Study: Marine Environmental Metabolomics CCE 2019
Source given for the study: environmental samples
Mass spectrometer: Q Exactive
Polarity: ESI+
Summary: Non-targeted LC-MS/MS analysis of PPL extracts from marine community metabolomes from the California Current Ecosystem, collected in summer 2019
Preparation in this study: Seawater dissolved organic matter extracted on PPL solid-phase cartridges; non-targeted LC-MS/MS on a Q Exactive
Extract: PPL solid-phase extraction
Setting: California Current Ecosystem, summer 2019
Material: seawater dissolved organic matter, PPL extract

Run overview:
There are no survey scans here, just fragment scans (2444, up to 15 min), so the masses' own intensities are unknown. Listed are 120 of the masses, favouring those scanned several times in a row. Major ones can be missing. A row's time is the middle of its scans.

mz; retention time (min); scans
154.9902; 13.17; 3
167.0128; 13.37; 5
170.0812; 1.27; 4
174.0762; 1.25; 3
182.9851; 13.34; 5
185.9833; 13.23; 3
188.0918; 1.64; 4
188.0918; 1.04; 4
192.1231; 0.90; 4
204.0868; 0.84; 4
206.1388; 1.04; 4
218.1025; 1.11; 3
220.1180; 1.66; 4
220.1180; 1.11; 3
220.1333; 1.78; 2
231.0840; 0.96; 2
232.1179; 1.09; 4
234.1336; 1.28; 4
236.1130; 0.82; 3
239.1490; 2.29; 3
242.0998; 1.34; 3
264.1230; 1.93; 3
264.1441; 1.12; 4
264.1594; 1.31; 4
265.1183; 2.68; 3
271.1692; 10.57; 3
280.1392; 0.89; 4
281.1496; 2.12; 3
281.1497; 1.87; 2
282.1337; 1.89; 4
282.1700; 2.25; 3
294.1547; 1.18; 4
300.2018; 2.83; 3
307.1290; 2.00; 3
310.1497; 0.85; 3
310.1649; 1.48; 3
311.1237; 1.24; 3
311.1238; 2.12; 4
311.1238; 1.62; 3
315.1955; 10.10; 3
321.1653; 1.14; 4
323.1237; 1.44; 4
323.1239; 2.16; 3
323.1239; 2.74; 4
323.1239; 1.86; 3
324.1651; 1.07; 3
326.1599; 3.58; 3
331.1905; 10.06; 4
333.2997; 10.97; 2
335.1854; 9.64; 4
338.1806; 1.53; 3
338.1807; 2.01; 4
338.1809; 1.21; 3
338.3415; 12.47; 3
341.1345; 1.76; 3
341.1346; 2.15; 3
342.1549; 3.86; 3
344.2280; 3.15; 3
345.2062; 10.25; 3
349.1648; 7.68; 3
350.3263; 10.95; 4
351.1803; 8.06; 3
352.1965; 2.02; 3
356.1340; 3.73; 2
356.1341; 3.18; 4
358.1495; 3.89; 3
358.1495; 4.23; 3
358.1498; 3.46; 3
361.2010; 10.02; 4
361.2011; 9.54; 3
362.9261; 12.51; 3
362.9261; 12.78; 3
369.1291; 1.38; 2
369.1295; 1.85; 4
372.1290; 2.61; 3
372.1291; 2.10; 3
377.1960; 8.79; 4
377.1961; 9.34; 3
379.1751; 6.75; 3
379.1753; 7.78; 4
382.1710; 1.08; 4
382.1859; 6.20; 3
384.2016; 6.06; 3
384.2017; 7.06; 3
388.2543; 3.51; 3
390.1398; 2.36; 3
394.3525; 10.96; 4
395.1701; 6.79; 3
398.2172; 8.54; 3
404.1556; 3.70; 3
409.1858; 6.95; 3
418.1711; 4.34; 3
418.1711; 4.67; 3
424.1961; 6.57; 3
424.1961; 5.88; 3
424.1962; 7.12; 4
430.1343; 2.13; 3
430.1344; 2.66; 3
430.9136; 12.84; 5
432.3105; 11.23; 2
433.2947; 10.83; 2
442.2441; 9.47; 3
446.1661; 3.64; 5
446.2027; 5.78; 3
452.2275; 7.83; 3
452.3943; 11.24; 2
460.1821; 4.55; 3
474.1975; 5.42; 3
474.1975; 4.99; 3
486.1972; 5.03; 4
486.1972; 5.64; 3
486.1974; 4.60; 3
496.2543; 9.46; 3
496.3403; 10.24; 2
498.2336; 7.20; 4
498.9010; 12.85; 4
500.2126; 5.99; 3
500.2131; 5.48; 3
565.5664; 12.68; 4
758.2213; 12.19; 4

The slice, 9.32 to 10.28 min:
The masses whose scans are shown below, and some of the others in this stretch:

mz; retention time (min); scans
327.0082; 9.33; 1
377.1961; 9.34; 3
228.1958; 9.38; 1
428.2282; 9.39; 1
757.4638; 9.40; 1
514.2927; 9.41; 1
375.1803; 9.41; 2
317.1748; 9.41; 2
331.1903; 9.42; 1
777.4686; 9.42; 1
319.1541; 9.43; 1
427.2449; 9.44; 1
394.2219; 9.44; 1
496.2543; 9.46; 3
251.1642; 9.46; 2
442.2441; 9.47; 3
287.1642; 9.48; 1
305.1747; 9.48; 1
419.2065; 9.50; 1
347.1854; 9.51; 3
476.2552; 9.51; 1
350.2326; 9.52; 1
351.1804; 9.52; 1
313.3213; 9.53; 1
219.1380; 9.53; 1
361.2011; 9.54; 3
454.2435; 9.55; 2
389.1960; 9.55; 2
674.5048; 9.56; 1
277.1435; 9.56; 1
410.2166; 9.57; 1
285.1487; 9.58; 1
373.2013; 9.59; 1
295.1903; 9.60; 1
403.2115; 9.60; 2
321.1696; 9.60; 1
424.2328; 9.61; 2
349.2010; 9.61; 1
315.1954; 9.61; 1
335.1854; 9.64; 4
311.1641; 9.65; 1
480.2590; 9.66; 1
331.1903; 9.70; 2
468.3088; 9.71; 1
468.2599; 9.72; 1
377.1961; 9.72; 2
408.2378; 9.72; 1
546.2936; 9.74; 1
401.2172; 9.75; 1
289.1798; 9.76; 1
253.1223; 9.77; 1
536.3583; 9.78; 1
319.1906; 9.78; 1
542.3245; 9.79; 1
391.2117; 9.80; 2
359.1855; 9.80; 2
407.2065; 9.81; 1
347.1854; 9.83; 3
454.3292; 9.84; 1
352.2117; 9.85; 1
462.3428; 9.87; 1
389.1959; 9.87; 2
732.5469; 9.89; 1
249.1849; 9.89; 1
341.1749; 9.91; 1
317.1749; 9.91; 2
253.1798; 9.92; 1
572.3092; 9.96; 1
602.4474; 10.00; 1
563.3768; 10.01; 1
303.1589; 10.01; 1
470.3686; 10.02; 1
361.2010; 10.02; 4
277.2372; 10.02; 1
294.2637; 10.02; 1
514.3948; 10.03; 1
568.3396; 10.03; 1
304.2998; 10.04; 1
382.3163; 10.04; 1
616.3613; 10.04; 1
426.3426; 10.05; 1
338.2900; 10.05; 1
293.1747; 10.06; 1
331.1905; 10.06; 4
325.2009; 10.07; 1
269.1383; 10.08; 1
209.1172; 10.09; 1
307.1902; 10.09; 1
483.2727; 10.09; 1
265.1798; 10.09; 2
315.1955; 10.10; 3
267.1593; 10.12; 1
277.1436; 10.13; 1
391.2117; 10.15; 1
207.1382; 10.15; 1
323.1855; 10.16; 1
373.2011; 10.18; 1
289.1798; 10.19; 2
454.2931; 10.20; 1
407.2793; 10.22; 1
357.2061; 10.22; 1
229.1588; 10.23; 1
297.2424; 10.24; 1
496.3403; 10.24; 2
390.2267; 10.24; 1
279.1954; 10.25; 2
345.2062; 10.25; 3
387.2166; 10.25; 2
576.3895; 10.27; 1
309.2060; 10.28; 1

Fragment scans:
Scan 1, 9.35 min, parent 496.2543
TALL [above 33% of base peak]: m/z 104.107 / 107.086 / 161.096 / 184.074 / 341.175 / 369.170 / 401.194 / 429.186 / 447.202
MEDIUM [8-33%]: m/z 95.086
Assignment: Small ions: 107.086 C8H11+, 104.107 C5H14NO+, 95.086 C7H11+. Possible markers: 104.107 (choline).

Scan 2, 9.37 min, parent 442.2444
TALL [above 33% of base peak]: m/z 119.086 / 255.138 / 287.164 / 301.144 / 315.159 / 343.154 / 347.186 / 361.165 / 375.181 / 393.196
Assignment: C22H36NO8+; most likely C22H32O8 as [M+NH4]+. No structure assigned. (p = 0.94)

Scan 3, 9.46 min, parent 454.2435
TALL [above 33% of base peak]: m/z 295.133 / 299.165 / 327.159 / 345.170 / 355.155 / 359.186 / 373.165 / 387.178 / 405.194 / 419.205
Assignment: C23H36NO8+; most likely C23H32O8 as [M+NH4]+. No structure assigned. (p = 0.97)

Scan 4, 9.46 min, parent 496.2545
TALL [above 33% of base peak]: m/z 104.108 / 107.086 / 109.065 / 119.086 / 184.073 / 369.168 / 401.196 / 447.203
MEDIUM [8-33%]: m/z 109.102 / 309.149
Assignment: Small ions: 119.086 C9H11+, 109.102 C8H13+, 109.065 C7H9O+, 107.086 C8H11+, 104.108 C5H14NO+. Possible markers: 104.108 (choline).

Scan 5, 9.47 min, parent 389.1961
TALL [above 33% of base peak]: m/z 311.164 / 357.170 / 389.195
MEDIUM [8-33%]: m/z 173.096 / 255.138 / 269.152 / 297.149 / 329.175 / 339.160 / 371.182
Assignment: Quassin, COC1=CC(C)C2CC3OC(=O)CC4C(C)=C(OC)C(=O)C(C2(C)C1=O)C34C; C22H28O6, [M+H]+. No standard was run. (p = 0.99).
Chance of each structure for C22H28O6 [M+H]+:
0.99 Quassin, COC1=CC(C)C2CC3OC(=O)CC4C(C)=C(OC)C(=O)C(C2(C)C1=O)C34C
0.01 not listed

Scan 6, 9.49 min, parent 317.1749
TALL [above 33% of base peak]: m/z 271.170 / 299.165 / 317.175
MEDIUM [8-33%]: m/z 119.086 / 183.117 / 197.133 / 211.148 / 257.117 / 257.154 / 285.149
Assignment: Ion formula C19H25O4+; adduct and structure open. (p = 1.00)

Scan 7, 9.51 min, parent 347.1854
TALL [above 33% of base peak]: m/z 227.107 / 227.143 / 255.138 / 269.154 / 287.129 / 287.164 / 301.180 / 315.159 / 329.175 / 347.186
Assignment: Ion formula C20H27O5+; adduct and structure open. (p = 1.00)

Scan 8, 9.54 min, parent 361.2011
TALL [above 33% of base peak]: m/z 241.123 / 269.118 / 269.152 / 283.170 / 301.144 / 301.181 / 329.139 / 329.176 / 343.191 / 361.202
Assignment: Assigned product ions: 329.176 C20H25O4+, 283.170 C19H23O2+. Ion formula C21H29O5+; adduct and structure open. (p = 0.99)

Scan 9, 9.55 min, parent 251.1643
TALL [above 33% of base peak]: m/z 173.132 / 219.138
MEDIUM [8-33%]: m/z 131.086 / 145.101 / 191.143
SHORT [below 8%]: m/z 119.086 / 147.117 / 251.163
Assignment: C15H23O3+; most likely C15H22O3 as [M+H]+. No structure assigned. (p = 0.96).
Chance of each structure for C15H22O3 [M+H]+:
0.06 C=C1C2CCC(C)(C)C1CCC(=O)C2C(=O)OC
0.04 3-(2-adamantyl)-2-(methoxymethyl)prop-2-enoic acid, COCC(=CC1C2CC3CC(C2)CC1C3)C(=O)O
0.90 not listed

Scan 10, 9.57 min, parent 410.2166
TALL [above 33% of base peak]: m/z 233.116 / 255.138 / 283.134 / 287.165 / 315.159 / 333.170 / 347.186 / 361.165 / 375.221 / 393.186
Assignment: C21H32NO7+; most likely C21H28O7 as [M+NH4]+. No structure assigned. (p = 0.97)

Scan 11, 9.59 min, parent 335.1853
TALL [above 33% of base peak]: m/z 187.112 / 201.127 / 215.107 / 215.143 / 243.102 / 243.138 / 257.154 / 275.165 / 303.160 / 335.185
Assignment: Fragments: 303.160 C18H23O4+, 275.165 C17H23O3+. Ion formula C19H27O5+; adduct and structure open. (p = 1.00)

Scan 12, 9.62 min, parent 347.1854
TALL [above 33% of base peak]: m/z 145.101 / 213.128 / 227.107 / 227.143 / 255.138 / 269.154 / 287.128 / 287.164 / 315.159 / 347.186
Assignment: Ion formula C20H27O5+; adduct and structure open. (p = 1.00)

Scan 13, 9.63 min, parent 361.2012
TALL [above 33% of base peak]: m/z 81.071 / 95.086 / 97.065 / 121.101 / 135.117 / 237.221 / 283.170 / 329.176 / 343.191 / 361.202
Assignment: Fragment formulas: 329.176 C20H25O4+, 283.170 C19H23O2+, 135.117 C10H15+, 121.101 C9H13+, 97.065 C6H9O+, 81.071 C6H9+. Ion formula C21H29O5+; adduct and structure open. (p = 1.00)

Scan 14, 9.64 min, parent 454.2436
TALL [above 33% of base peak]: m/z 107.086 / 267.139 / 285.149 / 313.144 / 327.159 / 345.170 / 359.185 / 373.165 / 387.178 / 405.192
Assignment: C23H36NO8+; most likely C23H32O8 as [M+NH4]+. No structure assigned. (p = 0.96)

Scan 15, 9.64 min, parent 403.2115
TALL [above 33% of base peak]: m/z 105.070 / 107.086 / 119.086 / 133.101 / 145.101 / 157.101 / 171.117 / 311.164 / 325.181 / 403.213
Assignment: Ion formula C23H31O6+; adduct and structure open. (p = 0.99)

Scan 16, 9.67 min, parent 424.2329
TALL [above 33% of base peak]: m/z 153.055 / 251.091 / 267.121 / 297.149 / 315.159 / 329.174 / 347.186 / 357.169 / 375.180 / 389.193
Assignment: C22H34NO7+; most likely C22H30O7 as [M+NH4]+. No structure assigned. (p = 0.98)

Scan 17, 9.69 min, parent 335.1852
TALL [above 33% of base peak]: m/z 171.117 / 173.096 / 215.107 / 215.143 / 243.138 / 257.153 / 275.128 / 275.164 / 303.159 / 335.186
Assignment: Ion formula C19H27O5+; adduct and structure open. (p = 0.99)

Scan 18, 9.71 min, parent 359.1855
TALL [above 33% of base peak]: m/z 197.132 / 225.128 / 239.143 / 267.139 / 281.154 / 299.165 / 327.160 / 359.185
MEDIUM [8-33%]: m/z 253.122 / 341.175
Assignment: Fragments: 327.160 C20H23O4+, 299.165 C19H23O3+, 281.154 C19H21O2+, 267.139 C18H19O2+, 225.128 C16H17O+, 197.132 C15H17+. Ion formula C21H27O5+; adduct and structure open. (p = 1.00)

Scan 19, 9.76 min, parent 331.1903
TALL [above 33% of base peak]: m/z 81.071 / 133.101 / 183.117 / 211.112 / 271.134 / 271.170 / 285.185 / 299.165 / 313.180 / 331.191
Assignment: Assigned product ions: 313.180 C20H25O3+, 133.101 C10H13+. The ion is best explained as C20H27O4+.

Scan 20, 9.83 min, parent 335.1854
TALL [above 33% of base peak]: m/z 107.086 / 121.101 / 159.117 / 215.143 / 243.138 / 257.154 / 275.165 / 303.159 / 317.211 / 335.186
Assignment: Fragments: 303.159 C18H23O4+, 275.165 C17H23O3+, 257.154 C17H21O2+, 243.138 C16H19O2+, 159.117 C12H15+, 107.086 C8H11+. Ion formula C19H27O5+; adduct and structure open. (p = 1.00)

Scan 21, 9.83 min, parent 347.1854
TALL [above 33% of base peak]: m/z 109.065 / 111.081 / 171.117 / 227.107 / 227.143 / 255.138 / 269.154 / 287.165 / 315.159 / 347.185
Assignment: Assigned ions: 315.159 C19H23O4+, 287.165 C18H23O3+, 269.154 C18H21O2+, 255.138 C17H19O2+, 227.143 C16H19O+, 227.107 C15H15O2+. Ion formula C20H27O5+; adduct and structure open. (p = 1.00)

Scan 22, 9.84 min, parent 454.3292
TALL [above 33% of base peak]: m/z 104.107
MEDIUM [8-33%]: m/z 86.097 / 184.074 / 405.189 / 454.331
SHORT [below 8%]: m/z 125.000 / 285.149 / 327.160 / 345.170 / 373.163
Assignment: A weak lead: LPC O-14:0, C22H48NO6P, [M+H]+. (p = 0.69)

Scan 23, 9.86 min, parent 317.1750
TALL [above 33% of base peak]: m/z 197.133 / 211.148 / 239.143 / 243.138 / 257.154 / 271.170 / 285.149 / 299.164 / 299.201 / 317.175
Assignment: Fragment formulas: 299.164 C19H23O3+, 285.149 C18H21O3+, 257.154 C17H21O2+, 239.143 C17H19O+. Ion formula C19H25O4+; adduct and structure open. (p = 1.00)

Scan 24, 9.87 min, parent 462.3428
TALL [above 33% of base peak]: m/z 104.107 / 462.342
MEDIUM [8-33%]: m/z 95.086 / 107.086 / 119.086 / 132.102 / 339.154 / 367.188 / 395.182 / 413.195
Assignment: [M+H]+ of C24H47NO7; probably LDGCC 14:0, CCCCCCCCCCCCCC(=O)OCC(O)COC(OCC[N+](C)(C)C)C(=O)[O-] or a near isomer. A better scan would help confirm this. (p = 0.77).
Chance of each structure for C24H47NO7 [M+H]+:
0.27 LDGCC 14:0, CCCCCCCCCCCCCC(=O)OCC(O)COC(OCC[N+](C)(C)C)C(=O)[O-]
0.73 not listed

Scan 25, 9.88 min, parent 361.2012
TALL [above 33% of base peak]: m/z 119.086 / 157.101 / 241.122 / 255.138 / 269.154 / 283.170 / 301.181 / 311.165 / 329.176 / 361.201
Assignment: Ion formula C21H29O5+; adduct and structure open. (p = 1.00)

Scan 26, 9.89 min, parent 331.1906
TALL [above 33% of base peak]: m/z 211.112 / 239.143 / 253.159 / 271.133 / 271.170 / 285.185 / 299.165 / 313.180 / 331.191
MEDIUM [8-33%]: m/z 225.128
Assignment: Peaks explained: 313.180 C20H25O3+, 299.165 C19H23O3+, 271.170 C18H23O2+, 271.133 C17H19O3+, 253.159 C18H21O+, 211.112 C15H15O+. Ion formula C20H27O4+; adduct and structure open. (p = 1.00)

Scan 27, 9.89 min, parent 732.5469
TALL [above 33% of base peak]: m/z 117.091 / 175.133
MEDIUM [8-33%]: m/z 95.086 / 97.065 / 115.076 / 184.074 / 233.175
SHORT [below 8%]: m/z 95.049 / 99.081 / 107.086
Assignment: Ion formula probably C36H78NO13+. (p = 0.57).
Chance of each structure for C36H74O13 [M+NH4]+:
0.31 PPG (12), CC(O)COC(C)COC(C)COC(C)COC(C)COC(C)COC(C)COC(C)COC(C)COC(C)COC(C)COC(C)CO
0.69 not listed

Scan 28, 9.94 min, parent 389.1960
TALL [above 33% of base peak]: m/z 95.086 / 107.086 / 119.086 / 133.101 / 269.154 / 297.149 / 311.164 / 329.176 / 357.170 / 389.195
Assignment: Ion formula C22H29O6+; adduct and structure open. (p = 1.00)

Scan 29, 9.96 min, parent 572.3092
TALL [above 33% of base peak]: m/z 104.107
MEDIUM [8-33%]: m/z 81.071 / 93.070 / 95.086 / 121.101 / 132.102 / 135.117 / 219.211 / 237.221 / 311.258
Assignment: Ion formula C25H50NO11S+; adduct and structure open. (p = 0.93) Likely class: Glycerolipids. A better scan would help confirm this.

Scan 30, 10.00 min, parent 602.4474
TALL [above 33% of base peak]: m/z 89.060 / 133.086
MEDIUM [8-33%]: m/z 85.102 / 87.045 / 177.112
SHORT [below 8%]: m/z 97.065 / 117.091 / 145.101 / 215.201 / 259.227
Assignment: Fragments: 133.086 C6H13O3+, 89.060 C4H9O2+, 85.102 C6H13+. Tentatively CCCCCCCCCOCCOCCOCCOCCOCCOCCOCCOCCOCCOCCO or a related isomer (C29H60O11, [M+NH4]+). (p = 0.51). Likely class: Organooxygen compounds.
Chance of each structure for C29H60O11 [M+NH4]+:
0.27 CCCCCCCCCOCCOCCOCCOCCOCCOCCOCCOCCOCCOCCO
0.73 not listed

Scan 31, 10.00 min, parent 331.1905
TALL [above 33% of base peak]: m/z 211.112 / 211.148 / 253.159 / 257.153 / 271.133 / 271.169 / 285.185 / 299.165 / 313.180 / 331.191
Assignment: Ion formula C20H27O4+; adduct and structure open. (p = 1.00)

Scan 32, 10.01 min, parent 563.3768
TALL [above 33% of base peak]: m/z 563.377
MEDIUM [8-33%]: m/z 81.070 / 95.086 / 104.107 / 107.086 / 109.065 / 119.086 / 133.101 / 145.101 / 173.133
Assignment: Ion formula C32H52NO7+; adduct and structure open. What was isolated is the M+1 isotope of that ion. (p = 0.96)

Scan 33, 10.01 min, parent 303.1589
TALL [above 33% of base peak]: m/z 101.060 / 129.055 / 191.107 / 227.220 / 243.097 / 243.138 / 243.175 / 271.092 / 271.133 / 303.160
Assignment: Ion formula probably C18H23O4+. (p = 0.52)

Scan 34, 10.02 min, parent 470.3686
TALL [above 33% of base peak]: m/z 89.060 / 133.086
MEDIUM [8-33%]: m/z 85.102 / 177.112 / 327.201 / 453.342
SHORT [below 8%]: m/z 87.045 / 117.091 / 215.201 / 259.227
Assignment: [M+NH4]+ of C23H48O8; best candidate, uncertain: CCCCCCCCCOCCOCCOCCOCCOCCOCCOCCO. (p = 0.62). Likely class: Organooxygen compounds.
Chance of each structure for C23H48O8 [M+NH4]+:
0.62 CCCCCCCCCOCCOCCOCCOCCOCCOCCOCCO
0.38 not listed

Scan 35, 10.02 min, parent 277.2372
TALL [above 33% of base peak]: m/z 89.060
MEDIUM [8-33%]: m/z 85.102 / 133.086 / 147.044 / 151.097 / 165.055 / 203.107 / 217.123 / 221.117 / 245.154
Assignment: Fragment formulas: 151.097 C6H15O4+, 85.102 C6H13+. [M+H]+ of C15H32O4; best candidate, uncertain: 2-[2-(2-nonoxyethoxy)ethoxy]ethanol, CCCCCCCCCOCCOCCOCCO. (p = 0.57). Likely class: Organooxygen compounds.
Chance of each structure for C15H32O4 [M+H]+:
0.57 2-[2-(2-nonoxyethoxy)ethoxy]ethanol, CCCCCCCCCOCCOCCOCCO
0.43 not listed

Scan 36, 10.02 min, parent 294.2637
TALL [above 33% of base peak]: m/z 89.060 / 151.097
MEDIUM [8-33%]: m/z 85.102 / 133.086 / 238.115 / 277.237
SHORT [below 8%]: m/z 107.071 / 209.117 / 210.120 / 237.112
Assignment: Elutes with scan 35, and the two masses fit one molecule, C15H32O4, as [M+H]+ there and [M+NH4]+ here. Assigned product ions: 277.237 C15H33O4+, 151.097 C6H15O4+, 107.071 C4H11O3+, 85.102 C6H13+. [M+NH4]+ of C15H32O4; best candidate, uncertain: 2-[2-(2-nonoxyethoxy)ethoxy]ethanol, CCCCCCCCCOCCOCCOCCO. (p = 0.57). Likely class: Organooxygen compounds.
Chance of each structure for C15H32O4 [M+NH4]+:
0.57 2-[2-(2-nonoxyethoxy)ethoxy]ethanol, CCCCCCCCCOCCOCCOCCO
0.03 2-[2-[2-(7-methyloctoxy)ethoxy]ethoxy]ethanol, CC(C)CCCCCCOCCOCCOCCO
0.40 not listed

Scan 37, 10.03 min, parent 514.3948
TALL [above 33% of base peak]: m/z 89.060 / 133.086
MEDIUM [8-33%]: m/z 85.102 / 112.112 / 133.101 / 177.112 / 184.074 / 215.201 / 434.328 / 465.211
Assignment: Small ions: 133.086 C6H13O3+, 112.112 C7H14N+, 89.060 C4H9O2+, 85.102 C6H13+. Possible markers: 133.086 (polyethylene glycol unit), 89.060 (polyethylene glycol unit).

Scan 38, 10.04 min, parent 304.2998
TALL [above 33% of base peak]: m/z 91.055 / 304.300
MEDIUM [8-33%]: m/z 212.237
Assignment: [M]+ of C21H38N: Benzododecinium, CCCCCCCCCCCC[N+](C)(C)Cc1ccccc1, or an isomer much like it. (p = 0.97) Likely class: Benzene and substituted derivatives.

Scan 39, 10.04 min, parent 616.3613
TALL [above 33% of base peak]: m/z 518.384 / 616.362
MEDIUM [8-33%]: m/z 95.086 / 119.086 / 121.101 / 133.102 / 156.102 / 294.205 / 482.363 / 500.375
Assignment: Ion formula probably C31H55NO9P+. Another ion of the same compound would help confirm this. (p = 0.67)

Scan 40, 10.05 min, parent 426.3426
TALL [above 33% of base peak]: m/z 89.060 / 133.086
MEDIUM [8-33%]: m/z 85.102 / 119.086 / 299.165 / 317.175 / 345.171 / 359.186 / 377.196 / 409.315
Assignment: C21H48NO7+; most likely C21H44O7 as [M+NH4]+. No structure assigned. (p = 0.88). Likely class: Organooxygen compounds. A better scan would help confirm this.
Chance of each structure for C21H44O7 [M+NH4]+:
0.18 CCCCCCCCCOCCOCCOCCOCCOCCOCCO
0.82 not listed

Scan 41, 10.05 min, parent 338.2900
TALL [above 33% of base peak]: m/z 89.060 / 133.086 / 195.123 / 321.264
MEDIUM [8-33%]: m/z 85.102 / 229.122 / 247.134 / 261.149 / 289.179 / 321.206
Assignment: Fragments: 321.264 C17H37O5+, 195.123 C8H19O5+, 85.102 C6H13+. Tentatively 2-[2-[2-(2-nonoxyethoxy)ethoxy]ethoxy]ethanol, CCCCCCCCCOCCOCCOCCOCCO or a related isomer (C17H36O5, [M+NH4]+). (p = 0.51). Likely class: Organooxygen compounds.
Chance of each structure for C17H36O5 [M+NH4]+:
0.34 2-[2-[2-(2-nonoxyethoxy)ethoxy]ethoxy]ethanol, CCCCCCCCCOCCOCCOCCOCCO
0.66 not listed

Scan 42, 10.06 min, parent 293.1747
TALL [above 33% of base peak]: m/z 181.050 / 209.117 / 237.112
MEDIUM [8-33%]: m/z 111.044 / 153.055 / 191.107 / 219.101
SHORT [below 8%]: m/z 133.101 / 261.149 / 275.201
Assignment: C17H25O4+; most likely C17H24O4 as [M+H]+. No structure assigned. (p = 0.81)

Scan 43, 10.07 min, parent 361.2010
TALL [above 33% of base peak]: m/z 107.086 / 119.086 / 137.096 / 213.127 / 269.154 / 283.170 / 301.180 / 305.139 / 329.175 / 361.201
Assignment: Ion formula C21H29O5+; adduct and structure open. (p = 1.00)

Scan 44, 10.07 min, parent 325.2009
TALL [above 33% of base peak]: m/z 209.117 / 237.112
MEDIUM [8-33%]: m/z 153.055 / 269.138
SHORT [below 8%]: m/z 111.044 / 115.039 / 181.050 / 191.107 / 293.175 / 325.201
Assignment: C18H29O5+; most likely C18H28O5 as [M+H]+. No structure assigned. (p = 0.84)

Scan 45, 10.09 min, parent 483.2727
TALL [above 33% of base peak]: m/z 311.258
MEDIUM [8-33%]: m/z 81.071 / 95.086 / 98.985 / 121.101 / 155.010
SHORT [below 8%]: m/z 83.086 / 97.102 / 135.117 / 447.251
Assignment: Peaks explained: 155.010 C3H8O5P+, 95.086 C7H11+, 81.071 C6H9+. Ion formula C22H44O9P+; adduct and structure open.

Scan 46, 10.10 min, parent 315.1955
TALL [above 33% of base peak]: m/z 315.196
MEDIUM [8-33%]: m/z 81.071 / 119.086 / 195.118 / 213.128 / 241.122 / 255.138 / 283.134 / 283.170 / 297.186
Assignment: Fragment formulas: 297.186 C20H25O2+, 255.138 C17H19O2+. Ion formula C20H27O3+; adduct and structure open. (p = 0.98)

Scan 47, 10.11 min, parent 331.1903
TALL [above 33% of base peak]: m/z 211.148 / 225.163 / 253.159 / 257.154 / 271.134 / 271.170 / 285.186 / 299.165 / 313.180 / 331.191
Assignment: Ion formula C20H27O4+; adduct and structure open. (p = 1.00)

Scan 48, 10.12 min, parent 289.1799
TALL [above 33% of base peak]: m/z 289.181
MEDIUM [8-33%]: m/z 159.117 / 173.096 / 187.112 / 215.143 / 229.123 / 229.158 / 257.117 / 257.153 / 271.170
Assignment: Peaks explained: 271.170 C18H23O2+, 229.123 C15H17O2+, 215.143 C15H19O+, 187.112 C13H15O+, 173.096 C12H13O+, 159.117 C12H15+. Ion formula C18H25O3+; adduct and structure open. (p = 0.99)

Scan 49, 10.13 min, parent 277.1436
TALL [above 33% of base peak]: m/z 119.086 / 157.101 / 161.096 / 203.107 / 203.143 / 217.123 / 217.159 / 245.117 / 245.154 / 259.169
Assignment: Peaks explained: 245.117 C15H17O3+, 217.123 C14H17O2+, 203.107 C13H15O2+, 161.096 C11H13O+, 157.101 C12H13+, 119.086 C9H11+. Ion formula C16H21O4+; adduct and structure open. (p = 1.00)

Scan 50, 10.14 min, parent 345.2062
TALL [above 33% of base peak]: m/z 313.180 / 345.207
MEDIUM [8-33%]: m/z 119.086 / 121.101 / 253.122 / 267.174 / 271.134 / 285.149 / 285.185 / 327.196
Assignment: Ion formula C21H29O4+; adduct and structure open. (p = 1.00)

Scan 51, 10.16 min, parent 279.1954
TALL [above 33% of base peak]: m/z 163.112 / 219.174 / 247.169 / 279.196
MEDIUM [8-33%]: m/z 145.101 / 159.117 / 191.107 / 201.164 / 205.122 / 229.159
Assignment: Ion formula C17H27O3+; adduct and structure open. (p = 1.00)

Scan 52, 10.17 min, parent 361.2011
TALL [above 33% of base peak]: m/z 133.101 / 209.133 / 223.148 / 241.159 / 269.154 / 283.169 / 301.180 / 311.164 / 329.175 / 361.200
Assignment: Peaks explained: 329.175 C20H25O4+, 269.154 C18H21O2+. Ion formula C21H29O5+; adduct and structure open. (p = 1.00)

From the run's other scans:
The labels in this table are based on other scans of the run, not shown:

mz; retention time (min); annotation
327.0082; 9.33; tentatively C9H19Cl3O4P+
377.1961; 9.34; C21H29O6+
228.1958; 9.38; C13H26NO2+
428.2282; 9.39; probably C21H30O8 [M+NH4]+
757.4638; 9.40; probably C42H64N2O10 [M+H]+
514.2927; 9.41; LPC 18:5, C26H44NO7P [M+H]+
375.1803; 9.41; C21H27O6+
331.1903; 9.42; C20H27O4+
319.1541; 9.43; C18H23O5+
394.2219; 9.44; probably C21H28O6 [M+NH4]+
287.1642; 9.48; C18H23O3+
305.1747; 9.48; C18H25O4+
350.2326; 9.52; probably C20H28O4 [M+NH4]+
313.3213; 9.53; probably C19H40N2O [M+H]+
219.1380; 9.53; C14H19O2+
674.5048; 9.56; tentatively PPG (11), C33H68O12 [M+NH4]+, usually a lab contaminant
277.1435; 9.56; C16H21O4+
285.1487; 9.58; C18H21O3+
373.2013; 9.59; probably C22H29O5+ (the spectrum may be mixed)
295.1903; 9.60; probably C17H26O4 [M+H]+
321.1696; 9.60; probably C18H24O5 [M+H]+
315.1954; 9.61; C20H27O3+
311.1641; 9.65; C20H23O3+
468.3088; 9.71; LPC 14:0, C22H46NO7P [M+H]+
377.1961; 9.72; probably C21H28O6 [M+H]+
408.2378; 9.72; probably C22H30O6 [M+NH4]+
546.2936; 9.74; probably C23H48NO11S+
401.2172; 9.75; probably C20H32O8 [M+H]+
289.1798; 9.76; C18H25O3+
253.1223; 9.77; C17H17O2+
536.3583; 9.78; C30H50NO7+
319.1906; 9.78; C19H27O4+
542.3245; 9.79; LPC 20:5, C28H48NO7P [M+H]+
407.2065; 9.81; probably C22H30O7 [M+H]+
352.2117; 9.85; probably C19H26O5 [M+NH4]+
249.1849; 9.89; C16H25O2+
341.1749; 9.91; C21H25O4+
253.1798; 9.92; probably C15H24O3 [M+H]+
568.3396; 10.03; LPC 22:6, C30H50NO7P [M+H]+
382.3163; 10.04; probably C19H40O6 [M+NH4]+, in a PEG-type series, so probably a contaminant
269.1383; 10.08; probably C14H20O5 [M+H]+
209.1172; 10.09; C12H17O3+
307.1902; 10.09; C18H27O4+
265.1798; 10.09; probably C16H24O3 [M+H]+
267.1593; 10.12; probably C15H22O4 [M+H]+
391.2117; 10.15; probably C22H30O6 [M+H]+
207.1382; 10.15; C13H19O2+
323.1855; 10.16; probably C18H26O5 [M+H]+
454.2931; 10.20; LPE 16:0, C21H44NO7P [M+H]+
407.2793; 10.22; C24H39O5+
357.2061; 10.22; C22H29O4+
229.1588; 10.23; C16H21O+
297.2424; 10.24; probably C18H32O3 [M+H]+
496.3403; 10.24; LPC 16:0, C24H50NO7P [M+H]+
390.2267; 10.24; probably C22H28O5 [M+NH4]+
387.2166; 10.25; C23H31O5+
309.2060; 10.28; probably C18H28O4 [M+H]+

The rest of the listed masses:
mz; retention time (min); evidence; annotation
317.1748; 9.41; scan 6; C19H25O4+
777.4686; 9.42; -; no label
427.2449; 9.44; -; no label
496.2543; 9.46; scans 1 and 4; no label
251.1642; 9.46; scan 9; probably C15H22O3 [M+H]+
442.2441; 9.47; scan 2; probably C22H32O8 [M+NH4]+
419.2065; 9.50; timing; probably [M+H-H2O]+ of the molecule that gives 454.2435 (C23H32O8)
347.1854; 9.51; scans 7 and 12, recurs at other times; C20H27O5+ (perhaps background, or a peak's tail)
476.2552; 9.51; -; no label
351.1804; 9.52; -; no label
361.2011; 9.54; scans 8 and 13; C21H29O5+
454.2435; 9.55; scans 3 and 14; probably C23H32O8 [M+NH4]+
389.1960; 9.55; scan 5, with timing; Quassin, C22H28O6 [M+H]+, though it may just be [M+H-H2O]+ of the molecule that gives 424.2328 (C22H30O7)
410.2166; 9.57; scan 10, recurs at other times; probably C21H28O7 [M+NH4]+ (perhaps background, or a peak's tail)
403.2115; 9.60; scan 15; C23H31O6+
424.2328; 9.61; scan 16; probably C22H30O7 [M+NH4]+
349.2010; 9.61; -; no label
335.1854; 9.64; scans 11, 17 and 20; C19H27O5+
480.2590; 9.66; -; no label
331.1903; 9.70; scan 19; C20H27O4+
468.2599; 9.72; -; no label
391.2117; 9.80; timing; probably [M+H]+ of the molecule that gives 408.2378 (C22H30O6)
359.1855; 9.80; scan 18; C21H27O5+
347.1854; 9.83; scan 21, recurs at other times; C20H27O5+ (perhaps background, or a peak's tail)
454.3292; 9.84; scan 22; tentatively LPC O-14:0, C22H48NO6P [M+H]+
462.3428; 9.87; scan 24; likely LDGCC 14:0 or an isomer, C24H47NO7 [M+H]+
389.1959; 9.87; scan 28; C22H29O6+
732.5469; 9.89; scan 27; tentatively C36H78NO13+
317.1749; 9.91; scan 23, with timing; probably [M+H-H2O]+ of the molecule that gives 352.2117 (C19H26O5)
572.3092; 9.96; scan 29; probably C25H50NO11S+
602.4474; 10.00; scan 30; tentatively CCCCCCCCCOCCOCCOCCOCCOCCOCCOCCOCCOCCOCCO or an isomer, C29H60O11 [M+NH4]+, usually a lab contaminant
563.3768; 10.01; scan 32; perhaps an isotope peak of C32H52NO7+
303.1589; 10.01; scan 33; tentatively C18H23O4+
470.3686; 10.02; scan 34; tentatively CCCCCCCCCOCCOCCOCCOCCOCCOCCOCCO, C23H48O8 [M+NH4]+, usually a lab contaminant
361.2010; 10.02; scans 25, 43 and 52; C21H29O5+
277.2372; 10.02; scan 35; tentatively 2-[2-(2-nonoxyethoxy)ethoxy]ethanol, C15H32O4 [M+H]+, usually a lab contaminant
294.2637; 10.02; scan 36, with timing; probably [M+NH4]+ of the molecule that gives 277.2372 (tentatively 2-[2-(2-nonoxyethoxy)ethoxy]ethanol), usually a lab contaminant
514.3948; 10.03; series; probably an ethoxylated polymer, in a series with steps of C2H4O
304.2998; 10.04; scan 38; Benzododecinium or an isomer, C21H38N [M]+, usually a lab contaminant
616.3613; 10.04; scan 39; tentatively C31H55NO9P+
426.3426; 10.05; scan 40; probably C21H44O7 [M+NH4]+, in a PEG-type series, so probably a contaminant
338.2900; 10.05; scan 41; tentatively 2-[2-[2-(2-nonoxyethoxy)ethoxy]ethoxy]ethanol or an isomer, C17H36O5 [M+NH4]+, usually a lab contaminant
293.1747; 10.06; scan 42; probably C17H24O4 [M+H]+
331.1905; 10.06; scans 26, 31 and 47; C20H27O4+
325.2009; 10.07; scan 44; probably C18H28O5 [M+H]+
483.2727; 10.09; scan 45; probably C22H44O9P+
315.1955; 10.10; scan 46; C20H27O3+
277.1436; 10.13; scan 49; C16H21O4+
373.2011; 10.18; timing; probably [M+H]+ of the molecule that gives 390.2267 (C22H28O5)
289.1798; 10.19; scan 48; C18H25O3+
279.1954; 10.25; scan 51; C17H27O3+
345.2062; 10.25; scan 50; C21H29O4+
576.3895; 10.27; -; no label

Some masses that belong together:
- At 9.55 min, 2 masses probably come from one molecule, C23H32O8: 454.2435 [M+NH4]+ and 419.2065 [M+H-H2O]+.
- At 9.72 min, 2 masses probably come from one molecule, C22H30O6: 408.2378 [M+NH4]+ and 391.2117 [M+H]+.
- At 9.85 min, 2 masses probably come from one molecule, C19H26O5: 352.2117 [M+NH4]+ and 317.1749 [M+H-H2O]+.
- At 10.02 min, 2 masses probably come from one molecule, tentatively 2-[2-(2-nonoxyethoxy)ethoxy]ethanol (C15H32O4), usually a lab contaminant: 277.2372 [M+H]+ and 294.2637 [M+NH4]+.
- At 10.24 min, 2 masses probably come from one molecule, C22H28O5: 390.2267 [M+NH4]+ and 373.2011 [M+H]+.